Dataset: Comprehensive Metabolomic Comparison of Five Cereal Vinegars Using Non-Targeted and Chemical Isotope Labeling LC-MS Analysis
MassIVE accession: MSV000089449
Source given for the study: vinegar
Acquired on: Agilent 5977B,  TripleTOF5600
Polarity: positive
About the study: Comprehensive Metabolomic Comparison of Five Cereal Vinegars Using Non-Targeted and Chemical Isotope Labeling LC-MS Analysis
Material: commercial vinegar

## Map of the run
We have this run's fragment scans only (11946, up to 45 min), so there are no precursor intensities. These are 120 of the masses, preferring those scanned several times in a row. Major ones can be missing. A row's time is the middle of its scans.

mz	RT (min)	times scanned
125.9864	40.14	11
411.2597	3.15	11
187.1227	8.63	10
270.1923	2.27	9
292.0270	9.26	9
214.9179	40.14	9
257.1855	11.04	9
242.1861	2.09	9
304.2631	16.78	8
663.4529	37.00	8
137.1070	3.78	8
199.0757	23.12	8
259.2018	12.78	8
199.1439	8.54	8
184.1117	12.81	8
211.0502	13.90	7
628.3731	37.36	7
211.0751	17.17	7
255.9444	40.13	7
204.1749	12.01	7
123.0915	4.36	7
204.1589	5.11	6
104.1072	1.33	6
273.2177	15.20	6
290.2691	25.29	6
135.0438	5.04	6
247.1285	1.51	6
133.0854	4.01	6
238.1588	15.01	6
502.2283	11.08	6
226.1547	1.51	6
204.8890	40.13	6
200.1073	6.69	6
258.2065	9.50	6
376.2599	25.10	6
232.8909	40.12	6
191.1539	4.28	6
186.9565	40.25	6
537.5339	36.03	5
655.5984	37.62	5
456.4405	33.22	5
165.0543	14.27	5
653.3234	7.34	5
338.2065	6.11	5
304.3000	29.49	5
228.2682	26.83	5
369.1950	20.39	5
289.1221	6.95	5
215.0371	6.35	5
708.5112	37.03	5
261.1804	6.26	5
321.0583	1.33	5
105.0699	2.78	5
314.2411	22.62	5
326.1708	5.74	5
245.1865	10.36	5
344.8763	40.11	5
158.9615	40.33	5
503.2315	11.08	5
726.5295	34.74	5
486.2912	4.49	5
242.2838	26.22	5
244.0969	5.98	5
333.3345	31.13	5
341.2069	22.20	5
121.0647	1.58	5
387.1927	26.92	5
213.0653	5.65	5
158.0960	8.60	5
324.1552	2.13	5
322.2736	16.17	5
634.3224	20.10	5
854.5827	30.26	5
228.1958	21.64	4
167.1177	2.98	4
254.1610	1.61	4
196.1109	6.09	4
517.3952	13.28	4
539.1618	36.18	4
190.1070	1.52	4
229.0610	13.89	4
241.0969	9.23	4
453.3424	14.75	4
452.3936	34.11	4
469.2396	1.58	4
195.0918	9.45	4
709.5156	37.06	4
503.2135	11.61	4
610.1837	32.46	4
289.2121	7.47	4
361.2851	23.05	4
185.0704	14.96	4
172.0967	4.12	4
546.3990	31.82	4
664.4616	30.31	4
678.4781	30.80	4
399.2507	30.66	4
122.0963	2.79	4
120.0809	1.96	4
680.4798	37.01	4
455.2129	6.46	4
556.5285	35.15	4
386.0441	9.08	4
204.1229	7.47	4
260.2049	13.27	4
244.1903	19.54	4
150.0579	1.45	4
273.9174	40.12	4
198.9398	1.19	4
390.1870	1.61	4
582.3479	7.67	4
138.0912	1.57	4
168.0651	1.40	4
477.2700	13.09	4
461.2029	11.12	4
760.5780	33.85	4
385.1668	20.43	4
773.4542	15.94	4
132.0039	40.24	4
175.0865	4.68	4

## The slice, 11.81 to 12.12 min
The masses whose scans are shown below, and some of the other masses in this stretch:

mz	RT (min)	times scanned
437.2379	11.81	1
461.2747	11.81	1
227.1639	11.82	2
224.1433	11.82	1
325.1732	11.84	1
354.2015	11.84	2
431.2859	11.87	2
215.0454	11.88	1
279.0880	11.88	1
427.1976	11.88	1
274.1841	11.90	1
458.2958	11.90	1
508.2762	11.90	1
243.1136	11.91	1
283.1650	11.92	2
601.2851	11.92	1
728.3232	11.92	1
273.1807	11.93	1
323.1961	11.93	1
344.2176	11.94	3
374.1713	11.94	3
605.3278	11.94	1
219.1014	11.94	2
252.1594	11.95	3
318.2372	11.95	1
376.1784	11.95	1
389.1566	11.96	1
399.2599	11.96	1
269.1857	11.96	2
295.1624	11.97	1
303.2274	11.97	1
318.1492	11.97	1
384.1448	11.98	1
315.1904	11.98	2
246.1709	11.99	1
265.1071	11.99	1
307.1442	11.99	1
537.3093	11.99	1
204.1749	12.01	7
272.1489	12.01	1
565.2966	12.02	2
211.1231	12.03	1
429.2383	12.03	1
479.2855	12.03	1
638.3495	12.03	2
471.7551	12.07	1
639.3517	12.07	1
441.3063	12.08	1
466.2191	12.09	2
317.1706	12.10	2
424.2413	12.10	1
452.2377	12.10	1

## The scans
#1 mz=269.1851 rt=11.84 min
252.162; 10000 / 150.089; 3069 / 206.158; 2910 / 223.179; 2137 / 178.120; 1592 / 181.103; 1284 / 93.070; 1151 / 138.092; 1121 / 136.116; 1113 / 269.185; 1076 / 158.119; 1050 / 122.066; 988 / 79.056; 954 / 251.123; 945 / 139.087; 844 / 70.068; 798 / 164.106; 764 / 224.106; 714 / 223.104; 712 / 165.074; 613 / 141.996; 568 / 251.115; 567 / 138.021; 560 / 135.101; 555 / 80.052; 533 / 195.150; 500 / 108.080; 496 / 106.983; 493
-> Best ion formula, uncertain: C14H25N2O3+. Another ion of the same compound would help confirm this.

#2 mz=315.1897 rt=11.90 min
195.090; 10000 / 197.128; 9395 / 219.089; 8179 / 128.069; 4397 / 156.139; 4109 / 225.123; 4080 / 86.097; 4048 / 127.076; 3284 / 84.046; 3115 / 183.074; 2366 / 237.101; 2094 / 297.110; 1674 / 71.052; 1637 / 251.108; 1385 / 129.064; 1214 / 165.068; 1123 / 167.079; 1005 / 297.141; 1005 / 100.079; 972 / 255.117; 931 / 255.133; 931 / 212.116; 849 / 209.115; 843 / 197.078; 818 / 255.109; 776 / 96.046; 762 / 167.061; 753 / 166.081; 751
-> Formula candidates: C15H27N2O5+, score 0.09. By mass alone: 96.046 C5H6NO+, 86.097 C5H12N+, 84.046 C4H6NO+.

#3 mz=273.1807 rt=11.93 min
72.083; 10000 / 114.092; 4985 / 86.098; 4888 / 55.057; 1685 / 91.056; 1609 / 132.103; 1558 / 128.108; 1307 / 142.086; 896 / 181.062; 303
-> The ion is C13H25N2O4+. A better scan would help confirm this. Much of the strong signal is not assigned to this ion.

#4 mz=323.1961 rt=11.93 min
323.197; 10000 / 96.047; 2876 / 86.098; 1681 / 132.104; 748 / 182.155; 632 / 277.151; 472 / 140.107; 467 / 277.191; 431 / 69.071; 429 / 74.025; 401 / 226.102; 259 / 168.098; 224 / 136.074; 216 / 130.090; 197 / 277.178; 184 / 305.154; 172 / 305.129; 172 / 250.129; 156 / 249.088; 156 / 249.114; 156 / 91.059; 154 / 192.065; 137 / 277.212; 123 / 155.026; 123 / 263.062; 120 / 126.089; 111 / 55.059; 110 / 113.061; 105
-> Precursor loses CH2O2 to 277.191. By mass alone: 74.025 C2H4NO2+.

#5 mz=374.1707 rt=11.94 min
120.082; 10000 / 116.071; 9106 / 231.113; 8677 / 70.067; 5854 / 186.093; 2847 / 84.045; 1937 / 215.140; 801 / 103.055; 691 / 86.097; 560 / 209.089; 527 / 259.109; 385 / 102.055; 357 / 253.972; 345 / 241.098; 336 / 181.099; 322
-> Tentatively O=C1CCC(C(=O)NC(Cc2ccccc2)C(=O)N2CCCC2C(=O)O)N1 or a related isomer (C19H23N3O5, [M+H]+). Estimated probability 0.59.
Fragment ions:
84.045 C4H6NO+
86.097 C5H12N+
103.055 C8H7+
116.071 C5H10NO2+
120.082 C8H10N+
215.140 C10H19N2O3+ (C9H5NO2 lost)
231.113 C13H15N2O2+ (C6H9NO3 lost)

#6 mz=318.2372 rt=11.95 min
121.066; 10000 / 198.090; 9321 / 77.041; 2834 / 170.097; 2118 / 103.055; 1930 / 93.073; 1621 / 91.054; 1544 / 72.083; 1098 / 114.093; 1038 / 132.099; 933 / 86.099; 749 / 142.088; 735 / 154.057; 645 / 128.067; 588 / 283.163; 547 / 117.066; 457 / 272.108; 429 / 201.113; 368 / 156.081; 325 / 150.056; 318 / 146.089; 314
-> By mass alone: 114.093 C6H12NO+, 103.055 C8H7+, 91.054 C7H7+.

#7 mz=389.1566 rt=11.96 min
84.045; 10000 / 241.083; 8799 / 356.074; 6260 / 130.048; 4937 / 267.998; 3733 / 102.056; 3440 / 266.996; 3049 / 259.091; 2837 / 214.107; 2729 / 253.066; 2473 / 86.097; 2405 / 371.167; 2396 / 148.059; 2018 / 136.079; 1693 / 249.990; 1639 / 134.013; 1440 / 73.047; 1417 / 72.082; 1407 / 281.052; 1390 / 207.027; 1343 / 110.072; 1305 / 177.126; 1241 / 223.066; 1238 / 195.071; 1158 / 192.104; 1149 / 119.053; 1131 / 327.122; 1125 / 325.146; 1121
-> By mass alone: 102.056 C4H8NO2+, 86.097 C5H12N+, 84.045 C4H6NO+.

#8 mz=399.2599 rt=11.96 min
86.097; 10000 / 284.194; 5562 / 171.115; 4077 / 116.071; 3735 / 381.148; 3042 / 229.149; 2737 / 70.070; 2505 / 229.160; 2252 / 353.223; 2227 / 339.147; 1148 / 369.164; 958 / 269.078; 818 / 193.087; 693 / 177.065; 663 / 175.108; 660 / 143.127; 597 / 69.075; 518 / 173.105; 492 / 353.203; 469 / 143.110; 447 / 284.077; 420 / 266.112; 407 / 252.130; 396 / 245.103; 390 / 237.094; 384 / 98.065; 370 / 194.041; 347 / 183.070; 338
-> By mass alone: 116.071 C5H10NO2+, 86.097 C5H12N+.

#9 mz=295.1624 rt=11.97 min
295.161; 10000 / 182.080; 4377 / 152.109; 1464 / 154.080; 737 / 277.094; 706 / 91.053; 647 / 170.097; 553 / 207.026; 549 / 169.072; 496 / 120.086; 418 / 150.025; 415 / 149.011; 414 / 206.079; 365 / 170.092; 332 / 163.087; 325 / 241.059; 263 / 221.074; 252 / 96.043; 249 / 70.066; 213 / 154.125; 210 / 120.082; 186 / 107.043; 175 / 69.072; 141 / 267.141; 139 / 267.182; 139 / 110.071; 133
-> Best ion formula, uncertain: C13H24N2NaO4+. Estimated probability 0.65.
Fragment ions:
70.066 C4H8N+
120.082 C8H10N+
170.097 C12H12N+
182.080 C7H13NNaO3+ (C6H11NO lost)
206.079 C9H13NNaO3+ (C4H11NO lost)
295.161 C13H24N2NaO4+ (precursor)

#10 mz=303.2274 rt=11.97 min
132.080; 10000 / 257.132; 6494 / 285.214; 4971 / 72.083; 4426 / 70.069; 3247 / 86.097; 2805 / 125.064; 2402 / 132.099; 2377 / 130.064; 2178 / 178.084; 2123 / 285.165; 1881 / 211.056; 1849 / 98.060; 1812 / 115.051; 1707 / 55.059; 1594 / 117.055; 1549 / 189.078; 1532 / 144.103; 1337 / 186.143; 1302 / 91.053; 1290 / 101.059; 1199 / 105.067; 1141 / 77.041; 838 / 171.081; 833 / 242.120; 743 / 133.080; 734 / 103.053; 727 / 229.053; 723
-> By mass alone: 117.055 C5H9O3+, 86.097 C5H12N+.

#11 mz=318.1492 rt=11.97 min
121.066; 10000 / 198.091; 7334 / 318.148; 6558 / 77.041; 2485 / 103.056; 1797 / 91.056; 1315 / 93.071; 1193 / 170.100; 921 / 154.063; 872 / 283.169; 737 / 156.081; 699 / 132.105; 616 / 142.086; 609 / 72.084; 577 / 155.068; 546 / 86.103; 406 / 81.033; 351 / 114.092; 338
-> Formula candidates: C18H21FNO3+, score 0.48. By mass alone: 156.081 C11H10N+, 121.066 C8H9O+.

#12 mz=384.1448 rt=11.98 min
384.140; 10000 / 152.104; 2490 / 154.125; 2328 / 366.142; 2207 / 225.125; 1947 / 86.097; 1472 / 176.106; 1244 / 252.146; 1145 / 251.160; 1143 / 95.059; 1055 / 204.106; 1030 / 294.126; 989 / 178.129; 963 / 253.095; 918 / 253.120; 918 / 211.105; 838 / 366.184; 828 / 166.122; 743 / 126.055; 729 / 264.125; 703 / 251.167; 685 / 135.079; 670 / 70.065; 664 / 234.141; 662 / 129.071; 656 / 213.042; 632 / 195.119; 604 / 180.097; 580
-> By mass alone: 129.071 C10H9+, 86.097 C5H12N+, 70.065 C4H8N+.

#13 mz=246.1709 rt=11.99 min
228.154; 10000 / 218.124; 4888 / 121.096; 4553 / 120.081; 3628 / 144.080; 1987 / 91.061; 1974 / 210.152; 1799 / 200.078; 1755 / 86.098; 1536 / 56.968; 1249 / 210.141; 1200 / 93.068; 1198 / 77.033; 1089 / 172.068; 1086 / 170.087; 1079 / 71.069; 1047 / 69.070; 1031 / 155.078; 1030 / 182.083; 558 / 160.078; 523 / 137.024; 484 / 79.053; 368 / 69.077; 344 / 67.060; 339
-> Precursor loses 2 H2O to 210.152. By mass alone: 69.070 C5H9+.

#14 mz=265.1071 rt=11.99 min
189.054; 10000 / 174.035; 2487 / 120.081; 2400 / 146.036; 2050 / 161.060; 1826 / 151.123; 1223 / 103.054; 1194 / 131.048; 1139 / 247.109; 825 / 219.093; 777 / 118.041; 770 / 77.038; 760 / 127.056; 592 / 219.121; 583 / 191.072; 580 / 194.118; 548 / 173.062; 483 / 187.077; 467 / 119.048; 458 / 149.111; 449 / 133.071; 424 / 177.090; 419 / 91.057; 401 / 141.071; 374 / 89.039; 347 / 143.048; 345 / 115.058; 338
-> Precursor loses C6H10O5 to 103.054. By mass alone: 120.081 C8H10N+, 103.054 C8H7+.

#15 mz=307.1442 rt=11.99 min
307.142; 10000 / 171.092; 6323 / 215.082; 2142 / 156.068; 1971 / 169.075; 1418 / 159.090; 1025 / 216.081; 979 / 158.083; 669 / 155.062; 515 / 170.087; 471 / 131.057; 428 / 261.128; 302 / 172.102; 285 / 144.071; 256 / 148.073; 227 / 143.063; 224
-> Precursor loses C3H9NO2 to 216.081. By mass alone: 171.092 C11H11N2+.

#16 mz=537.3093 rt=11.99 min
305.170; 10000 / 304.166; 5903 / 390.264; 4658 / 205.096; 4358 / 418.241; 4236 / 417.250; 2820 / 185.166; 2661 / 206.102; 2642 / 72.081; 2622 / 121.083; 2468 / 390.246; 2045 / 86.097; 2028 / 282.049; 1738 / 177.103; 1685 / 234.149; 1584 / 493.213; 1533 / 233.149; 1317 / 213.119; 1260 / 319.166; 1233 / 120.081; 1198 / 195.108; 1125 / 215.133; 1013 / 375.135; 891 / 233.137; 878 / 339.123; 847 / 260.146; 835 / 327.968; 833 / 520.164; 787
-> Likely formula C26H41N5O7 ([M+H]+, ion C26H42N5O7+). What was isolated is the M+1 isotope of that ion. Estimated probability 0.86.

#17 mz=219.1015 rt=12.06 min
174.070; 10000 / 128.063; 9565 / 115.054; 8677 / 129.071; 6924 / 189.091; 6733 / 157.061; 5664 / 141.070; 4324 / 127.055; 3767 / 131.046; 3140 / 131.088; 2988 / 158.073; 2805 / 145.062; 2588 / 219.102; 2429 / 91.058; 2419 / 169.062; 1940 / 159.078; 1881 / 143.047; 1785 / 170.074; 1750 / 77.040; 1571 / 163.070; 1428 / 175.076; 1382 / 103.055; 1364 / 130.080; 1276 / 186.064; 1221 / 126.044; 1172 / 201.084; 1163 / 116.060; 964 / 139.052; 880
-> The ion is C13H15O3+. Estimated probability 1.00.
Fragment ions:
77.040 C6H5+ (C7H10O3 lost)
103.055 C8H7+ (C5H8O3 lost)
115.054 C9H7+ (C4H8O3 lost)
127.055 C10H7+ (C3H8O3 lost)
128.063 C10H8+•
129.071 C10H9+ (C3H6O3 lost)
141.070 C11H9+ (C2H6O3 lost)
158.073 C11H10O+•
175.076 C11H11O2+ (C2H4O lost)
189.091 C12H13O2+ (CH2O lost)
219.102 C13H15O3+ (precursor)

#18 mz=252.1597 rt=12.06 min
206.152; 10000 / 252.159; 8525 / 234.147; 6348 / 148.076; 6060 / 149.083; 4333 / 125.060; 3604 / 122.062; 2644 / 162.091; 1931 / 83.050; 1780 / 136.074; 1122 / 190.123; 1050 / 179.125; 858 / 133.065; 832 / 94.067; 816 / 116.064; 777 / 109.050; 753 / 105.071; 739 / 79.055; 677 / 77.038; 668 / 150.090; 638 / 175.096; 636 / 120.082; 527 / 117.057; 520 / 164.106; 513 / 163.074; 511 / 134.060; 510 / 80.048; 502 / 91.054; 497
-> Likely formula C14H21NO3 ([M+H]+, ion C14H22NO3+).

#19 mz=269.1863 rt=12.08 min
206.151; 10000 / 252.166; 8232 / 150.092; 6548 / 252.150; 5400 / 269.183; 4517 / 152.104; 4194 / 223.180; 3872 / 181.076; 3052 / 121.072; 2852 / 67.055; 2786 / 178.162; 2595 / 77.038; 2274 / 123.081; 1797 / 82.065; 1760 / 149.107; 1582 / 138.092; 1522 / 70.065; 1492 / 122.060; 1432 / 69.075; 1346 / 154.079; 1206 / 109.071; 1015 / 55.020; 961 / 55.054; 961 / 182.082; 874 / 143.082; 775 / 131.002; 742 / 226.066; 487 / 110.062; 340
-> Best ion formula, uncertain: C14H25N2O3+. Another ion of the same compound would help confirm this.

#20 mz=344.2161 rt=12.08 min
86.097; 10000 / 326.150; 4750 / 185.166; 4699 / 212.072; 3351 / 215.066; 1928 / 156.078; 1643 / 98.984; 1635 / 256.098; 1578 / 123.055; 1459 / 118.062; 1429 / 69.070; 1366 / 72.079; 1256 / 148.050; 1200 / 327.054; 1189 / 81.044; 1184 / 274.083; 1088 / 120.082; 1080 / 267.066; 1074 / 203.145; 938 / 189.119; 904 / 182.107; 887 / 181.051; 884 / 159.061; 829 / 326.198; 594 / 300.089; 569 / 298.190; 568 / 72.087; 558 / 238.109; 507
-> By mass alone: 120.082 C8H10N+, 86.097 C5H12N+, 69.070 C5H9+.

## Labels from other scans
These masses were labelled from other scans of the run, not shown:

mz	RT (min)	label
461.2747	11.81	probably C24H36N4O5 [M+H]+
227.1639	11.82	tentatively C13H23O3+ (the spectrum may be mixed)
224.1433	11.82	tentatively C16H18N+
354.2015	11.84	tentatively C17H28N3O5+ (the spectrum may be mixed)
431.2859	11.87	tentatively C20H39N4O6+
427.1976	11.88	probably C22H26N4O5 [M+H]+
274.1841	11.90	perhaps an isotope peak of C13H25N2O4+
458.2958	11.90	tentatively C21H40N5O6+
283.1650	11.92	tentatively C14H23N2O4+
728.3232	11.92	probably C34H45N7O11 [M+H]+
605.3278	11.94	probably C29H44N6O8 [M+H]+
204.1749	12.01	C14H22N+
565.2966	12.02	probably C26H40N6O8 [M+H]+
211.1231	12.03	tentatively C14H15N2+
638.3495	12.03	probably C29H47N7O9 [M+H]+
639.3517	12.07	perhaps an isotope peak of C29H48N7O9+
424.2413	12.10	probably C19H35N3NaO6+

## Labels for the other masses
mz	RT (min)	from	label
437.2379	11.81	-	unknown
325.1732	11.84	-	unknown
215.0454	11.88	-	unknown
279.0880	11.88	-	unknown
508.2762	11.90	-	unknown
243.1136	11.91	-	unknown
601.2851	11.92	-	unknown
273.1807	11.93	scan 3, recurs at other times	probably C13H25N2O4+ (the spectrum may be mixed) (perhaps background, or a peak's tail)
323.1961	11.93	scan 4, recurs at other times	unknown (perhaps background, or a peak's tail)
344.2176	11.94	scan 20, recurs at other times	unknown (perhaps background, or a peak's tail)
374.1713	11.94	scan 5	tentatively O=C1CCC(C(=O)NC(Cc2ccccc2)C(=O)N2CCCC2C(=O)O)N1 or an isomer, C19H23N3O5 [M+H]+
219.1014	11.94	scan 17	C13H15O3+
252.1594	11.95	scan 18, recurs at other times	probably C14H21NO3 [M+H]+ (perhaps background, or a peak's tail)
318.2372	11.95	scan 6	unknown
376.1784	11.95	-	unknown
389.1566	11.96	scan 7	unknown
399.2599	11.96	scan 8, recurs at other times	unknown (perhaps background, or a peak's tail)
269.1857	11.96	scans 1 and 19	tentatively C14H25N2O3+
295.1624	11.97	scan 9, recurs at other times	tentatively C13H24N2NaO4+ (perhaps background, or a peak's tail)
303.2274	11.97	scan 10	unknown
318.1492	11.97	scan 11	unknown
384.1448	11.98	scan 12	unknown
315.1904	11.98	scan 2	unknown
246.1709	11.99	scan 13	unknown
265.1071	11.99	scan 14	unknown
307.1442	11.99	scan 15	unknown
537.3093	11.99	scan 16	perhaps an isotope peak of C26H42N5O7+
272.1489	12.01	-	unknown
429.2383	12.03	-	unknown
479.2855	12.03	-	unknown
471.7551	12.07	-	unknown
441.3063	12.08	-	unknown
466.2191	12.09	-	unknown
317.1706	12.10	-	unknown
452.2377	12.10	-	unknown